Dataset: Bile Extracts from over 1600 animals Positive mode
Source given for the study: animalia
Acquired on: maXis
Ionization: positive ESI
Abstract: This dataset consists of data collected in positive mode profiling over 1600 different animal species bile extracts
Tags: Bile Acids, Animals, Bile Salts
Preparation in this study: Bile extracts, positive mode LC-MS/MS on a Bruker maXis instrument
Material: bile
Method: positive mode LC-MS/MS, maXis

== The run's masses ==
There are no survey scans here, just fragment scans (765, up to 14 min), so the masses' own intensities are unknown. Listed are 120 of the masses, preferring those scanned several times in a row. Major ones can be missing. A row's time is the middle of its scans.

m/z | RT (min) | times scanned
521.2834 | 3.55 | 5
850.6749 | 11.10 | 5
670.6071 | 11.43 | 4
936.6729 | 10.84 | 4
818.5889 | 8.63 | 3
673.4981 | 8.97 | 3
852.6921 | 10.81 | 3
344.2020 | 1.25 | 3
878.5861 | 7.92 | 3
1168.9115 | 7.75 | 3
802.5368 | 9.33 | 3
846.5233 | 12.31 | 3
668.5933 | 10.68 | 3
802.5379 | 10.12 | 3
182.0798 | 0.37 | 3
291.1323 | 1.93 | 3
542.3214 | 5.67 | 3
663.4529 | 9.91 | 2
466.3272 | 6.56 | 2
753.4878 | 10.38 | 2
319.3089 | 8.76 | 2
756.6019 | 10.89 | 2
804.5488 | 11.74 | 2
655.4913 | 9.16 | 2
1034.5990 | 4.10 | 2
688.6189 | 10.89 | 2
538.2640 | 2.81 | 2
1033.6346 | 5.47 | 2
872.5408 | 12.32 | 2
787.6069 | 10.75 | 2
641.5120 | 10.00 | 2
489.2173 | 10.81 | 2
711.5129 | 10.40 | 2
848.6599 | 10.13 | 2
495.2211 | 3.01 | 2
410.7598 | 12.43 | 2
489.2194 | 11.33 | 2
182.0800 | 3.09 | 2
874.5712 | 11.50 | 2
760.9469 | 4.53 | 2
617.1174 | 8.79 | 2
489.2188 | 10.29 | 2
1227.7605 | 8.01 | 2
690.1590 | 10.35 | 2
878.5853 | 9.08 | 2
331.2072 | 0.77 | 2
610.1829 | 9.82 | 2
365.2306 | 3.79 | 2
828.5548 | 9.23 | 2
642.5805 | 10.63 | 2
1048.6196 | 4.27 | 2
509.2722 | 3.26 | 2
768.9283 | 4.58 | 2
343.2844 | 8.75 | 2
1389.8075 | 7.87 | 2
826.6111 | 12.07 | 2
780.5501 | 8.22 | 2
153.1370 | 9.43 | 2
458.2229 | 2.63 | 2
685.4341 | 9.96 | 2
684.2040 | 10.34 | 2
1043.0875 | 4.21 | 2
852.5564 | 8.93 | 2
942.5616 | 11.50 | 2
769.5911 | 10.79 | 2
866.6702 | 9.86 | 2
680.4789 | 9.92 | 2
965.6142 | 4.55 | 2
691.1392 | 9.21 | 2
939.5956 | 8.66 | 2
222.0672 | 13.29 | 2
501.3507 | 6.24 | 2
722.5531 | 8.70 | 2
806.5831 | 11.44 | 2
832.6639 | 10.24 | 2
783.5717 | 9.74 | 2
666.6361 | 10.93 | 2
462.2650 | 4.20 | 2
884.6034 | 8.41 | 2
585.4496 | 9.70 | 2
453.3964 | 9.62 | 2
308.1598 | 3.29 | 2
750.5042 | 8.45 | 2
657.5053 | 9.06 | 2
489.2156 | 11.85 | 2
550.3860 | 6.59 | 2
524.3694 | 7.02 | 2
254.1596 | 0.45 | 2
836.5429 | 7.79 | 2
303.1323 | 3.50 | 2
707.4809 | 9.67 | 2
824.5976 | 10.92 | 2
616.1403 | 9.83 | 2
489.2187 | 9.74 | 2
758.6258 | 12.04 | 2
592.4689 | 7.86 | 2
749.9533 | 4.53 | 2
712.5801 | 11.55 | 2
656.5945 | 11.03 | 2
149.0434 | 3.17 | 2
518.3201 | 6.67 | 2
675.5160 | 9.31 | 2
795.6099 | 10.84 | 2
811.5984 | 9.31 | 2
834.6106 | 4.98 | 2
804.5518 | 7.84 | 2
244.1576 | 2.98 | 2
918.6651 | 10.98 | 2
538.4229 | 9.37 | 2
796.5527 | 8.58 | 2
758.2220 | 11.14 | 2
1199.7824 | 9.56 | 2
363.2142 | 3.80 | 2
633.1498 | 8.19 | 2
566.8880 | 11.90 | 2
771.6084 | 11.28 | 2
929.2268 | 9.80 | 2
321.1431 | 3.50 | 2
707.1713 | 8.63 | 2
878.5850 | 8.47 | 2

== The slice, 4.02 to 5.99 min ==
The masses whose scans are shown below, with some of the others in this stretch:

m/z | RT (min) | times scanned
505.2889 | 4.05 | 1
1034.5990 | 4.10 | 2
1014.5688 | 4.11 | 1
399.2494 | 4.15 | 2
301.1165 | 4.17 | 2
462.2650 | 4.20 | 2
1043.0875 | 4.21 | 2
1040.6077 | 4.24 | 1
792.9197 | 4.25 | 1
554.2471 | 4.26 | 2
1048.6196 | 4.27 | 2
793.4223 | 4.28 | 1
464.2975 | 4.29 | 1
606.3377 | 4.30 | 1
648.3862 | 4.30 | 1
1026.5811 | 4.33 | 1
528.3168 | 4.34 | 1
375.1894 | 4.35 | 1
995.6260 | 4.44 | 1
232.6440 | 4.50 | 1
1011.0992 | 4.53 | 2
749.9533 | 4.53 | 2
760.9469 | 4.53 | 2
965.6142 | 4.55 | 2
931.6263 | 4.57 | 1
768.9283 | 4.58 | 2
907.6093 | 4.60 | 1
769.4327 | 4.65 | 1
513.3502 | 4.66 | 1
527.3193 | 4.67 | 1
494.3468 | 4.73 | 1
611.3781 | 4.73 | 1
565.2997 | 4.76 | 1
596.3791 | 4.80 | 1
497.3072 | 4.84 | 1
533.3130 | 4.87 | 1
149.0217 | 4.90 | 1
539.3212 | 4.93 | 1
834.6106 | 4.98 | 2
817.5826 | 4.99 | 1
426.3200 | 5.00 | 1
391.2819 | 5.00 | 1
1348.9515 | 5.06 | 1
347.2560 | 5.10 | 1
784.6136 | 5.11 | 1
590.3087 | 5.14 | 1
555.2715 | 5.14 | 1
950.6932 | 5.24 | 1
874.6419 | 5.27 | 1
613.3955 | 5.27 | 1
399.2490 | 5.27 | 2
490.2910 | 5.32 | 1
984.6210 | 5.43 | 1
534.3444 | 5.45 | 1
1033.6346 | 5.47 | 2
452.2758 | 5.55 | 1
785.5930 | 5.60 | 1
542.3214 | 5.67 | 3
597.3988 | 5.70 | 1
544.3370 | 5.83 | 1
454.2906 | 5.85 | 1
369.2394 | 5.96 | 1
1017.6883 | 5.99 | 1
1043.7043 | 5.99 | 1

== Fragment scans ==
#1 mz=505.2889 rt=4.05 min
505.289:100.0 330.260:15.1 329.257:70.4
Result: Tentative composition C27H41N2O7+. Confidence 0.72. Class: Steroids and steroid derivatives.
Assigned peaks: 329.257 C21H33N2O+; 505.289 C27H41N2O7+ (precursor)

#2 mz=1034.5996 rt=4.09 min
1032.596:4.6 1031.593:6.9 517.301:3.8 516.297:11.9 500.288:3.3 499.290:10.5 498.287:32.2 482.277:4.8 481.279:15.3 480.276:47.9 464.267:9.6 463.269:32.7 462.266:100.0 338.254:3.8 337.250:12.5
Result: Tentative composition C46H92N5O16S2+. This ion alone may not settle the call. Confidence 0.69.

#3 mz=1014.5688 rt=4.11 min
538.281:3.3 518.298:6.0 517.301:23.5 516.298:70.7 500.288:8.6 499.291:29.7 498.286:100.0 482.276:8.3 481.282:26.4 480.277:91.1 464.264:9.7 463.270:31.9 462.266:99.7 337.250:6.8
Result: Tentative composition C52H88NO14S2+. This ion alone may not settle the call. Confidence 0.69.
Assigned peaks: 337.250 C24H33O+

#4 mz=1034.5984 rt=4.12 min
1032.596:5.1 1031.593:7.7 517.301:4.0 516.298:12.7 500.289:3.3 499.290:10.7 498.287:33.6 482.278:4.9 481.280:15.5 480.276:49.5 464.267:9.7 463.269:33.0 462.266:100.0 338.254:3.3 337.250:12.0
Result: Tentative composition C46H92N5O16S2+. This ion alone may not settle the call. Confidence 0.67.

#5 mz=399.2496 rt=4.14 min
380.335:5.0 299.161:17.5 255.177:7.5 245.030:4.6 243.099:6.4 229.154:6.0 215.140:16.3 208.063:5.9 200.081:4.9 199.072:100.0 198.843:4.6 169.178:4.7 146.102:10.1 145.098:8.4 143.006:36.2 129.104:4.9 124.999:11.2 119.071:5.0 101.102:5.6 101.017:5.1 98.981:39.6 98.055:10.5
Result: Tentatively Tri(butoxyethyl)phosphate, CCCCOCCOP(=O)(OCCOCCCC)OCCOCCCC (C18H39O7P, [M+H]+). Confidence 0.58.
Assigned peaks: 124.999 C2H6O4P+; 199.072 C6H16O5P+; 215.140 C15H19O+; 243.099 C8H20O6P+; 299.161 C12H28O6P+
Candidates for C18H39O7P [M+H]+, with the chance of each: Tri(butoxyethyl)phosphate, CCCCOCCOP(=O)(OCCOCCCC)OCCOCCCC (0.72); tris[1-(2-methylpropoxy)ethyl] phosphate, CC(C)COC(C)OP(=O)(OC(C)OCC(C)C)OC(C)OCC(C)C (0.11); none of these (0.17)

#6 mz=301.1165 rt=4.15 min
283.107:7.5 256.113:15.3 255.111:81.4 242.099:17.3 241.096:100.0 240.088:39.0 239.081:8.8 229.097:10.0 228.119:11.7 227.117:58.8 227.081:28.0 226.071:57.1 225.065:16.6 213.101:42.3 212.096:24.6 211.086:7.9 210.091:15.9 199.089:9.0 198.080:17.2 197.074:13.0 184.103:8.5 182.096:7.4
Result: Likely formula C16H16N2O4 ([M+H]+, ion C16H17N2O4+). Confidence 0.87.
Assigned peaks: 182.096 C13H12N+; 210.091 C14H12NO+ (C2H5NO3 lost); 211.086 C13H11N2O+ (C3H6O3 lost); 213.101 C13H13N2O+ (C3H4O3 lost); 225.065 C13H9N2O2+ (C3H8O2 lost); 227.081 C13H11N2O2+ (C3H6O2 lost); 227.117 C14H15N2O+ (C2H2O3 lost); 229.097 C13H13N2O2+ (C3H4O2 lost); 239.081 C14H11N2O2+ (C2H6O2 lost); 241.096 C14H13N2O2+ (C2H4O2 lost); 255.111 C15H15N2O2+ (CH2O2 lost); 283.107 C16H15N2O3+ (H2O lost)

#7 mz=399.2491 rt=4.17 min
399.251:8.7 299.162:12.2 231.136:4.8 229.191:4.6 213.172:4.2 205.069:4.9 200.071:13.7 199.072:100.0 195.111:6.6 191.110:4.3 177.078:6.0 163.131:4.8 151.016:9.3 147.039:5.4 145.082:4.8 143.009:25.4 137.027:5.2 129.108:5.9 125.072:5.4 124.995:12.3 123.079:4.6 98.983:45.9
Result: Tentatively Tri(butoxyethyl)phosphate, CCCCOCCOP(=O)(OCCOCCCC)OCCOCCCC (C18H39O7P, [M+H]+). Confidence 0.58. Class: Organic phosphoric acids and derivatives.
Assigned peaks: 98.983 H4O4P+; 123.079 C8H11O+; 143.009 C2H8O5P+; 163.131 C8H19O3+; 199.072 C6H16O5P+; 299.162 C12H28O6P+; 399.251 C18H40O7P+ (precursor)
Candidates for C18H39O7P [M+H]+, with the chance of each: Tri(butoxyethyl)phosphate, CCCCOCCOP(=O)(OCCOCCCC)OCCOCCCC (0.78); tris[1-(2-methylpropoxy)ethyl] phosphate, CC(C)COC(C)OP(=O)(OC(C)OCC(C)C)OC(C)OCC(C)C (0.12); none of these (0.10)

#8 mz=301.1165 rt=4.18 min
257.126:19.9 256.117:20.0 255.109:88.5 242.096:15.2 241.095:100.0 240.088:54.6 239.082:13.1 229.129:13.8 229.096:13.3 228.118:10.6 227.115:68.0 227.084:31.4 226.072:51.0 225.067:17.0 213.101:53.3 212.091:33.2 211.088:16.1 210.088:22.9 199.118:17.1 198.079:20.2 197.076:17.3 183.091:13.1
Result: Likely formula C16H16N2O4 ([M+H]+, ion C16H17N2O4+). Confidence 0.86.
Assigned peaks: 183.091 C12H11N2+; 212.091 C10H14NO4+ (C6H3N lost); 213.101 C13H13N2O+ (C3H4O3 lost); 227.115 C14H15N2O+ (C2H2O3 lost); 229.096 C13H13N2O2+ (C3H4O2 lost); 239.082 C14H11N2O2+ (C2H6O2 lost); 241.095 C14H13N2O2+ (C2H4O2 lost); 255.109 C15H15N2O2+ (CH2O2 lost); 257.126 C15H17N2O2+ (CO2 lost)

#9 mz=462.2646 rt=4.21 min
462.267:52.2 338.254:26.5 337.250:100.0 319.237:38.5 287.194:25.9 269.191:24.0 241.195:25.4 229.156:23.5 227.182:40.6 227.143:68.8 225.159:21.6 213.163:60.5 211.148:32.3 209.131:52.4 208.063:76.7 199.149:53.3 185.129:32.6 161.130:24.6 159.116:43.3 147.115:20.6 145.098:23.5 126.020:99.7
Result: Tentative composition C26H40NO4S+. Confidence 0.64.
Assigned peaks: 126.020 C2H8NO3S+; 147.115 C11H15+; 159.116 C12H15+; 161.130 C12H17+; 199.149 C12H23S+; 208.063 C7H14NO4S+; 209.131 C16H17+; 211.148 C16H19+; 213.163 C16H21+; 227.182 C14H27S+; 229.156 C16H21O+; 319.237 C24H31+; 337.250 C24H33O+; 462.267 C26H40NO4S+ (precursor)

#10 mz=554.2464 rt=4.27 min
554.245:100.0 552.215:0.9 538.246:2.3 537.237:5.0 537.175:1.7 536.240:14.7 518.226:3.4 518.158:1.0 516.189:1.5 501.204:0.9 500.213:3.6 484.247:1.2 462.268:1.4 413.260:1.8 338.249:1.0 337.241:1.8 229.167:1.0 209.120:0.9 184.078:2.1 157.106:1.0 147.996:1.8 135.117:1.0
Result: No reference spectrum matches. Formula: undetermined. Losses from the precursor: 2 H2O to 518.226, 3 H2O to 500.213. Low-mass fragments fit 135.117 C10H15+.

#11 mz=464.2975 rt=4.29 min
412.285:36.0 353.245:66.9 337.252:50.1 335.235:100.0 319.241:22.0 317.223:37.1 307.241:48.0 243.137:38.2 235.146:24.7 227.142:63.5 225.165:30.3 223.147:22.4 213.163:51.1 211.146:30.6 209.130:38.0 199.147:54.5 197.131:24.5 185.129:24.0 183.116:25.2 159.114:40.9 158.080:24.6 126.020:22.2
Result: Likely formula C26H41NO6 ([M+H]+, ion C26H42NO6+). Confidence 0.87. Class: Steroids and steroid derivatives. This scan alone may not settle the call.
Assigned peaks: 158.080 C7H12NO3+; 159.114 C12H15+; 183.116 C14H15+; 197.131 C15H17+; 199.147 C15H19+; 209.130 C16H17+; 211.146 C16H19+; 213.163 C16H21+; 223.147 C17H19+; 227.142 C16H19O+; 235.146 C18H19+; 243.137 C16H19O2+; 307.241 C23H31+; 317.223 C24H29+; 319.241 C24H31+; 335.235 C24H31O+; 337.252 C24H33O+; 353.245 C24H33O2+
Candidates for C26H41NO6 [M+H]+, with the chance of each: 7-oxo-glycodeoxycholate, CC(CCC(=O)NCC(=O)O)C1CCC2C3C(=O)CC4CC(O)CCC4(C)C3CC(O)C12C (0.44); none of these (0.56)

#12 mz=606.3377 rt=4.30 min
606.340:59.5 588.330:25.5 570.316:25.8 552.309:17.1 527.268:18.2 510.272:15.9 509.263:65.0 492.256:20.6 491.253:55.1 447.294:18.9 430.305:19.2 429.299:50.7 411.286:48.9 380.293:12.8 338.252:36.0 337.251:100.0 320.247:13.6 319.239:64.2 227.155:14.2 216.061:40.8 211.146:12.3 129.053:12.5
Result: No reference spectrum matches. Tentative formulas, best first: C29H53NO10P+ 0.66; C31H48N3O9+ 0.13. The first would be C29H52NO10P as [M+H]+. If C29H53NO10P+: assigned product ions: 588.330 C29H51NO9P+, 570.316 C29H49NO8P+, 509.263 C27H42O7P+, 491.253 C27H40O6P+, 429.299 C27H41O4+, 216.061 C5H15NO6P+, 129.053 C6H9O3+. Losses from the precursor: H2O to 588.330, 2 H2O to 570.316.

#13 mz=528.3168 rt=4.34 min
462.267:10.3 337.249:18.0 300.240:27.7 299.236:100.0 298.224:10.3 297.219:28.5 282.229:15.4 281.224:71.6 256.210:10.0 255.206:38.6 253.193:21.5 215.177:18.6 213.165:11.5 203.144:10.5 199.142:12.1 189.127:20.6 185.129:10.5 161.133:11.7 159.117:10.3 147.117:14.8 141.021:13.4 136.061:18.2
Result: Likely formula C27H42O9 ([M+NH4]+, ion C27H46NO9+). This scan alone may not settle the call. Confidence 0.83.
Assigned peaks: 147.117 C11H15+; 159.117 C12H15+; 161.133 C12H17+; 189.127 C13H17O+; 215.177 C16H23+; 253.193 C19H25+; 281.224 C21H29+; 299.236 C21H31O+; 337.249 C24H33O+; 462.267 C22H40NO9+ (C5H6 lost)

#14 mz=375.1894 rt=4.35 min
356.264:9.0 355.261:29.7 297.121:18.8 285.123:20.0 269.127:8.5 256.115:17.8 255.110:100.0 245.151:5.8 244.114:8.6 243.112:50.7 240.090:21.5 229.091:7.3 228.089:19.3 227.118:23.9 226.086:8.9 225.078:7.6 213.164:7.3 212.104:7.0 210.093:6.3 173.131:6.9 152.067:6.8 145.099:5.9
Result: Likely formula C20H26N2O5 ([M+H]+, ion C20H27N2O5+). Confidence 0.89.
Assigned peaks: 145.099 C11H13+; 173.131 C13H17+; 212.104 C14H14NO+; 213.164 C16H21+; 226.086 C14H12NO2+; 227.118 C14H15N2O+; 243.112 C14H15N2O2+; 245.151 C16H21O2+; 255.110 C15H15N2O2+; 269.127 C16H17N2O2+; 285.123 C16H17N2O3+ (C4H10O2 lost); 297.121 C17H17N2O3+

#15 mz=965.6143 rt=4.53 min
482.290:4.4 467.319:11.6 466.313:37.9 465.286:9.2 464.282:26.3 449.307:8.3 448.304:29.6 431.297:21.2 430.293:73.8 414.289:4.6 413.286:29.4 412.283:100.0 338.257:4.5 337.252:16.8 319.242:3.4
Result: Tentative composition C54H93O10S2+. This ion alone may not settle the call. Confidence 0.73.

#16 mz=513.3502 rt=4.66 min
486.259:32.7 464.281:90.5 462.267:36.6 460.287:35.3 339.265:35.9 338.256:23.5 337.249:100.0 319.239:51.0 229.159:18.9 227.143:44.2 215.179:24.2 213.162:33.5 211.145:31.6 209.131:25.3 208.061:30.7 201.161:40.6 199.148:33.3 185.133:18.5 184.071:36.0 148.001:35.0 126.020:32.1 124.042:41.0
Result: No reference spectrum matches. Tentative formulas, best first: C27H49N2O7+ 0.11.

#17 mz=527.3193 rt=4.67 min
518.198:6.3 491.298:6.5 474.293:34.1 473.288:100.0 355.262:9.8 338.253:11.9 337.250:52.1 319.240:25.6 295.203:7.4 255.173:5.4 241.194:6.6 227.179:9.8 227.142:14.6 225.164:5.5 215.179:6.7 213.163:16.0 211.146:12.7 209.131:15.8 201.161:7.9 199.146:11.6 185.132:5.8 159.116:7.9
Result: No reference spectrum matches. Formula: undetermined. Losses from the precursor: 3 H2O to 473.288. Low-mass fragments fit 159.116 C12H15+.

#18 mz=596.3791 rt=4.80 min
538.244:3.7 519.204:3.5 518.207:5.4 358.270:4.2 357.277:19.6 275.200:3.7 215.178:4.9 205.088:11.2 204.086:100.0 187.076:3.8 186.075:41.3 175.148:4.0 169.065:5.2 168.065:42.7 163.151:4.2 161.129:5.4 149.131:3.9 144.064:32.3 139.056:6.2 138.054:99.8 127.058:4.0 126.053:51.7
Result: Tentatively CC(=O)NC1C(OC2CC3C4CCC(C(C)CCC(=O)O)C4(C)CCC3C3(C)CCC(O)CC23)OC(CO)C(O)C1O or a related isomer (C32H53NO9, [M+H]+). Confidence 0.52. Class: Steroids and steroid derivatives.
Assigned peaks: 126.053 C6H8NO2+; 138.054 C7H8NO2+; 144.064 C6H10NO3+; 168.065 C8H10NO3+; 169.065 C12H9O+; 186.075 C8H12NO4+; 204.086 C8H14NO5+; 215.178 C16H23+; 357.277 C24H37O2+; 358.270 C23H36NO2+
Candidates for C32H53NO9 [M+H]+, with the chance of each: CC(=O)NC1C(OC2CC3C4CCC(C(C)CCC(=O)O)C4(C)CCC3C3(C)CCC(O)CC23)OC(CO)C(O)C1O (0.11); CC(=O)NC1C(OC2CCC3(C)C(C2)CC(O)C2C3CCC3(C)C(C(C)CCC(=O)O)CCC23)OC(CO)C(O)C1O (0.08); CC(=O)NC1C(OC2CC3CC(O)CCC3(C)C3CCC4(C)C(C(C)CCC(=O)O)CCC4C23)OC(CO)C(O)C1O (0.05); CC(=O)NC1C(OC2CCC3(C)C(CCC4C3CC(O)C3(C)C(C(C)CCC(=O)O)CCC43)C2)OC(CO)C(O)C1O (0.05); CC(=O)NC1C(OC2CCC3(C)C(C2)C(O)CC2C4CCC(C(C)CCC(=O)O)C4(C)CCC23)OC(CO)C(O)C1O (0.04); none of these (0.67)

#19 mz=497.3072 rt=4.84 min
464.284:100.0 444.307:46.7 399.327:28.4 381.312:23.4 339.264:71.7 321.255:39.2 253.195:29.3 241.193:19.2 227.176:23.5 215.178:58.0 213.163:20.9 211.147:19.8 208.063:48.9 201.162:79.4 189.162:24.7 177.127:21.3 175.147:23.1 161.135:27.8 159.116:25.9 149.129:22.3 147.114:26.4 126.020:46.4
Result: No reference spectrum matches. Formula: undetermined. Losses from the precursor: H3PO4 to 399.327. Low-mass fragments fit 159.116 C12H15+.

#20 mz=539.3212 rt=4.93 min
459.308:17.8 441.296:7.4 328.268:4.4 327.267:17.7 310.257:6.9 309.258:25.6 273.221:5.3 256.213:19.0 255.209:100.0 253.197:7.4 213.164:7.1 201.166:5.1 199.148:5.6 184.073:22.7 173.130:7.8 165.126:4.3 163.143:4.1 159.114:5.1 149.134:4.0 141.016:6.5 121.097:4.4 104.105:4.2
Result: Tentative composition C29H47O9+. Confidence 0.88.
Assigned peaks: 141.016 C6H5O4+; 159.114 C12H15+; 165.126 C11H17O+; 173.130 C13H17+; 199.148 C15H19+; 213.164 C16H21+; 255.209 C19H27+; 273.221 C19H29O+; 309.258 C23H33+; 327.267 C23H35O+; 441.296 C28H41O4+; 459.308 C28H43O5+ (CH4O4 lost)

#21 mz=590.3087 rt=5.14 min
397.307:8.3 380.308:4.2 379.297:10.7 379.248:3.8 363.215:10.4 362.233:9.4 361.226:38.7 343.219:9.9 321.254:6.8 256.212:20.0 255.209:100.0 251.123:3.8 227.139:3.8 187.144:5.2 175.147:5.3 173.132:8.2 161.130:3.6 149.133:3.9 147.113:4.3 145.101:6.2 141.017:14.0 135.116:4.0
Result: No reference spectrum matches. Formula: undetermined. Low-mass fragments fit 173.132 C13H17+, 145.101 C11H13+.

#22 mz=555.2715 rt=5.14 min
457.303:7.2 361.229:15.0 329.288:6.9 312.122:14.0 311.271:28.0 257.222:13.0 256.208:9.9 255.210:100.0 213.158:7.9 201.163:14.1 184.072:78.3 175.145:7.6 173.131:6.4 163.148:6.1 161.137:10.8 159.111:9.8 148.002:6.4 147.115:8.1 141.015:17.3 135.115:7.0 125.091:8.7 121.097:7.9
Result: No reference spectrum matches. Formula: undetermined. Low-mass fragments fit 163.148 C12H19+, 161.137 C6H17N4O+.

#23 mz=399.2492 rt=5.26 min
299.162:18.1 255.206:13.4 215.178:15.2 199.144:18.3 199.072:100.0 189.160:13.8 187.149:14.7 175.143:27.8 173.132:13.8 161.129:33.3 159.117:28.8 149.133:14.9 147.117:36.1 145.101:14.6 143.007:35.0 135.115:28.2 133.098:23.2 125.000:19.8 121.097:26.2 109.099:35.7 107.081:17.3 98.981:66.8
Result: Tentative composition C18H40O7P+. This scan alone may not settle the call.

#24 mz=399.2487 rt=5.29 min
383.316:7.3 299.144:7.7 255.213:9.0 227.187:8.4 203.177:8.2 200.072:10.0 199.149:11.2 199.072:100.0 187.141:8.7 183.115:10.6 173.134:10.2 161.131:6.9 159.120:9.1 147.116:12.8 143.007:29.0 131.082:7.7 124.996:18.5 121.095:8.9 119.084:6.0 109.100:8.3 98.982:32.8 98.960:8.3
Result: Tentatively Tri(butoxyethyl)phosphate, CCCCOCCOP(=O)(OCCOCCCC)OCCOCCCC (C18H39O7P, [M+H]+). Confidence 0.58. Class: Organic phosphoric acids and derivatives.
Assigned peaks: 109.100 C8H13+; 119.084 C9H11+; 147.116 C11H15+; 161.131 C12H17+; 199.072 C6H16O5P+; 203.177 C15H23+
Candidates for C18H39O7P [M+H]+, with the chance of each: Tri(butoxyethyl)phosphate, CCCCOCCOP(=O)(OCCOCCCC)OCCOCCCC (0.62); tris[1-(2-methylpropoxy)ethyl] phosphate, CC(C)COC(C)OP(=O)(OC(C)OCC(C)C)OC(C)OCC(C)C (0.11); none of these (0.27)

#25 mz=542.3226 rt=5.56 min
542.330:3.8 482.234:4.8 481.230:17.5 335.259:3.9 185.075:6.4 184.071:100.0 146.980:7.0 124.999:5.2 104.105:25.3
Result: Probably LPC 20:5, C28H48NO7P, as [M+H]+. Confidence 0.80.
Assigned peaks: 104.105 C5H14NO+; 124.999 C2H6O4P+; 184.071 C5H15NO4P+

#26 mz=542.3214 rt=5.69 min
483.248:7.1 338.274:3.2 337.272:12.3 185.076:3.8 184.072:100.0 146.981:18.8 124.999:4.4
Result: Tentative composition C26H50NNaO7P+. Confidence 0.87. Class: Glycerophospholipids.
Assigned peaks: 146.981 C2H5NaO4P+; 337.272 C21H37O3+; 483.248 C23H41NaO7P+ (C3H9N lost)

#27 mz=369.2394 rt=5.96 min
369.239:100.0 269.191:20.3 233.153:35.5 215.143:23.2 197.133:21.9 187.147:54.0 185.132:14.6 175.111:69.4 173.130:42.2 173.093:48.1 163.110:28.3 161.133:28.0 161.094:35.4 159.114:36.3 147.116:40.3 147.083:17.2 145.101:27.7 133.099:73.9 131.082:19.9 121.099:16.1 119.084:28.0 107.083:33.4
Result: Tentative composition C24H33O3+. This scan alone may not settle the call. Confidence 0.53.
Assigned peaks: 119.084 C9H11+; 121.099 C9H13+; 133.099 C10H13+; 145.101 C11H13+; 147.116 C11H15+; 159.114 C12H15+; 161.094 C11H13O+; 163.110 C11H15O+; 173.130 C13H17+; 175.111 C12H15O+; 185.132 C14H17+; 187.147 C14H19+; 197.133 C15H17+; 215.143 C15H19O+; 233.153 C15H21O2+; 369.239 C24H33O3+ (precursor)
Candidates, with the chance of each: 3-Oxochola-1,4,6-trien-24-oic acid, CC(CCC(=O)O)C1CCC2C3C=CC4=CC(=O)C=CC4(C)C3CCC12C as [M+H]+ (0.08); 7alpha-Hydroxy-3-oxochola-1,4-dien-24-oic Acid, CC(CCC(=O)O)C1CCC2C3C(O)CC4=CC(=O)C=CC4(C)C3CCC12C as [M+H-H2O]+ (0.06); none of these (0.86)

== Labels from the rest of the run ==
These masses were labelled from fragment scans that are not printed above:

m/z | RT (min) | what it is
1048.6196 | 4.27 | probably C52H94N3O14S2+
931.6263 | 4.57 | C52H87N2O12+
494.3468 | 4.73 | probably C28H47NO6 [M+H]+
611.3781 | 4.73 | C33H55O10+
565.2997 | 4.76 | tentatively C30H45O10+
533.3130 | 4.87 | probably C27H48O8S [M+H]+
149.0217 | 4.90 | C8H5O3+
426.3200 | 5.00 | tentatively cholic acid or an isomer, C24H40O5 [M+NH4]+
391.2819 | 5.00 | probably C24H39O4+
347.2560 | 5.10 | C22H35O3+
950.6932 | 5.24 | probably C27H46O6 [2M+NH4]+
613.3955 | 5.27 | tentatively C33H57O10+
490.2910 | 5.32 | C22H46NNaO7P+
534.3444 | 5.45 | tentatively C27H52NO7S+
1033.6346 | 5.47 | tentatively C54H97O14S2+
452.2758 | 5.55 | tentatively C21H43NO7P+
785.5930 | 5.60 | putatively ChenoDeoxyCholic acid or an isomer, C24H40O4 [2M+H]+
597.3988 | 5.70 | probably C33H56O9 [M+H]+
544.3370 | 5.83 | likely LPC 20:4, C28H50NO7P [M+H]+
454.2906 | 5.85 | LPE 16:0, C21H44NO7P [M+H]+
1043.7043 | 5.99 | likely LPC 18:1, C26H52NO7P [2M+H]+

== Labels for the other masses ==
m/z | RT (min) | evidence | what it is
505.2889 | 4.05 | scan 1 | tentatively C27H41N2O7+
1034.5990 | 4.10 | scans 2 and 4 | tentatively C46H92N5O16S2+
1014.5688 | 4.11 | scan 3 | tentatively C52H88NO14S2+
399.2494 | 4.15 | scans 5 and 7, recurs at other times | tentatively Tri(butoxyethyl)phosphate, C18H39O7P [M+H]+, usually a lab contaminant (perhaps background, or a peak's tail)
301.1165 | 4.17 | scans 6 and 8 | probably C16H16N2O4 [M+H]+
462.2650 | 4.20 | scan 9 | tentatively C26H40NO4S+
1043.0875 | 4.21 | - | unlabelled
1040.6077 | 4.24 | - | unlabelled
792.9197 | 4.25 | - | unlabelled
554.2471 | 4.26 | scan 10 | unlabelled
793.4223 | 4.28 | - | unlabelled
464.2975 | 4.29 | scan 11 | probably C26H41NO6 [M+H]+
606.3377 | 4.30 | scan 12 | unlabelled
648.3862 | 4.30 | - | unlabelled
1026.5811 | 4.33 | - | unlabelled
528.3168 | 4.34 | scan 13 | probably C27H42O9 [M+NH4]+
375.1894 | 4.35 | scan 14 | probably C20H26N2O5 [M+H]+
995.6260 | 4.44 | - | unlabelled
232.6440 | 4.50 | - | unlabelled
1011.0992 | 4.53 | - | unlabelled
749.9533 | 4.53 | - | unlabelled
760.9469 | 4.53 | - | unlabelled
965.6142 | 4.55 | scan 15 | tentatively C54H93O10S2+
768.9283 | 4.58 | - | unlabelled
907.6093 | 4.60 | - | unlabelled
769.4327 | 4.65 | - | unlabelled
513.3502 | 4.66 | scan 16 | unlabelled
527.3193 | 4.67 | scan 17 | unlabelled
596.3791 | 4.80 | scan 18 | tentatively CC(=O)NC1C(OC2CC3C4CCC(C(C)CCC(=O)O)C4(C)CCC3C3(C)CCC(O)CC23)OC(CO)C(O)C1O or an isomer, C32H53NO9 [M+H]+
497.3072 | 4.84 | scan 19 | unlabelled
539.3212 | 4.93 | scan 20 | tentatively C29H47O9+
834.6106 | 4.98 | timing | probably [2M+NH4]+ of the molecule that gives 426.3200 (tentatively cholic acid or an isomer)
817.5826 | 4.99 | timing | probably [2M+H]+ of the molecule that gives 426.3200 (tentatively cholic acid or an isomer)
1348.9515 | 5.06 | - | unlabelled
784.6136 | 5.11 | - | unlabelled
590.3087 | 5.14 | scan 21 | unlabelled
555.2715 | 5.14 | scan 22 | unlabelled
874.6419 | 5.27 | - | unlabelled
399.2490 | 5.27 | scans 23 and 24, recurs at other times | tentatively Tri(butoxyethyl)phosphate, C18H39O7P [M+H]+, usually a lab contaminant (perhaps background, or a peak's tail)
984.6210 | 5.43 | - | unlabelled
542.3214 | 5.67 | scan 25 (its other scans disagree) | likely LPC 20:5, C28H48NO7P [M+H]+
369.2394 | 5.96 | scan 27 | tentatively C24H33O3+
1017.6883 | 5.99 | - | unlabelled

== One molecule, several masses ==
- At 5.00 min, 3 masses probably come from one molecule, tentatively cholic acid or an isomer (C24H40O5): 426.3200 [M+NH4]+, 817.5826 [2M+H]+ and 834.6106 [2M+NH4]+.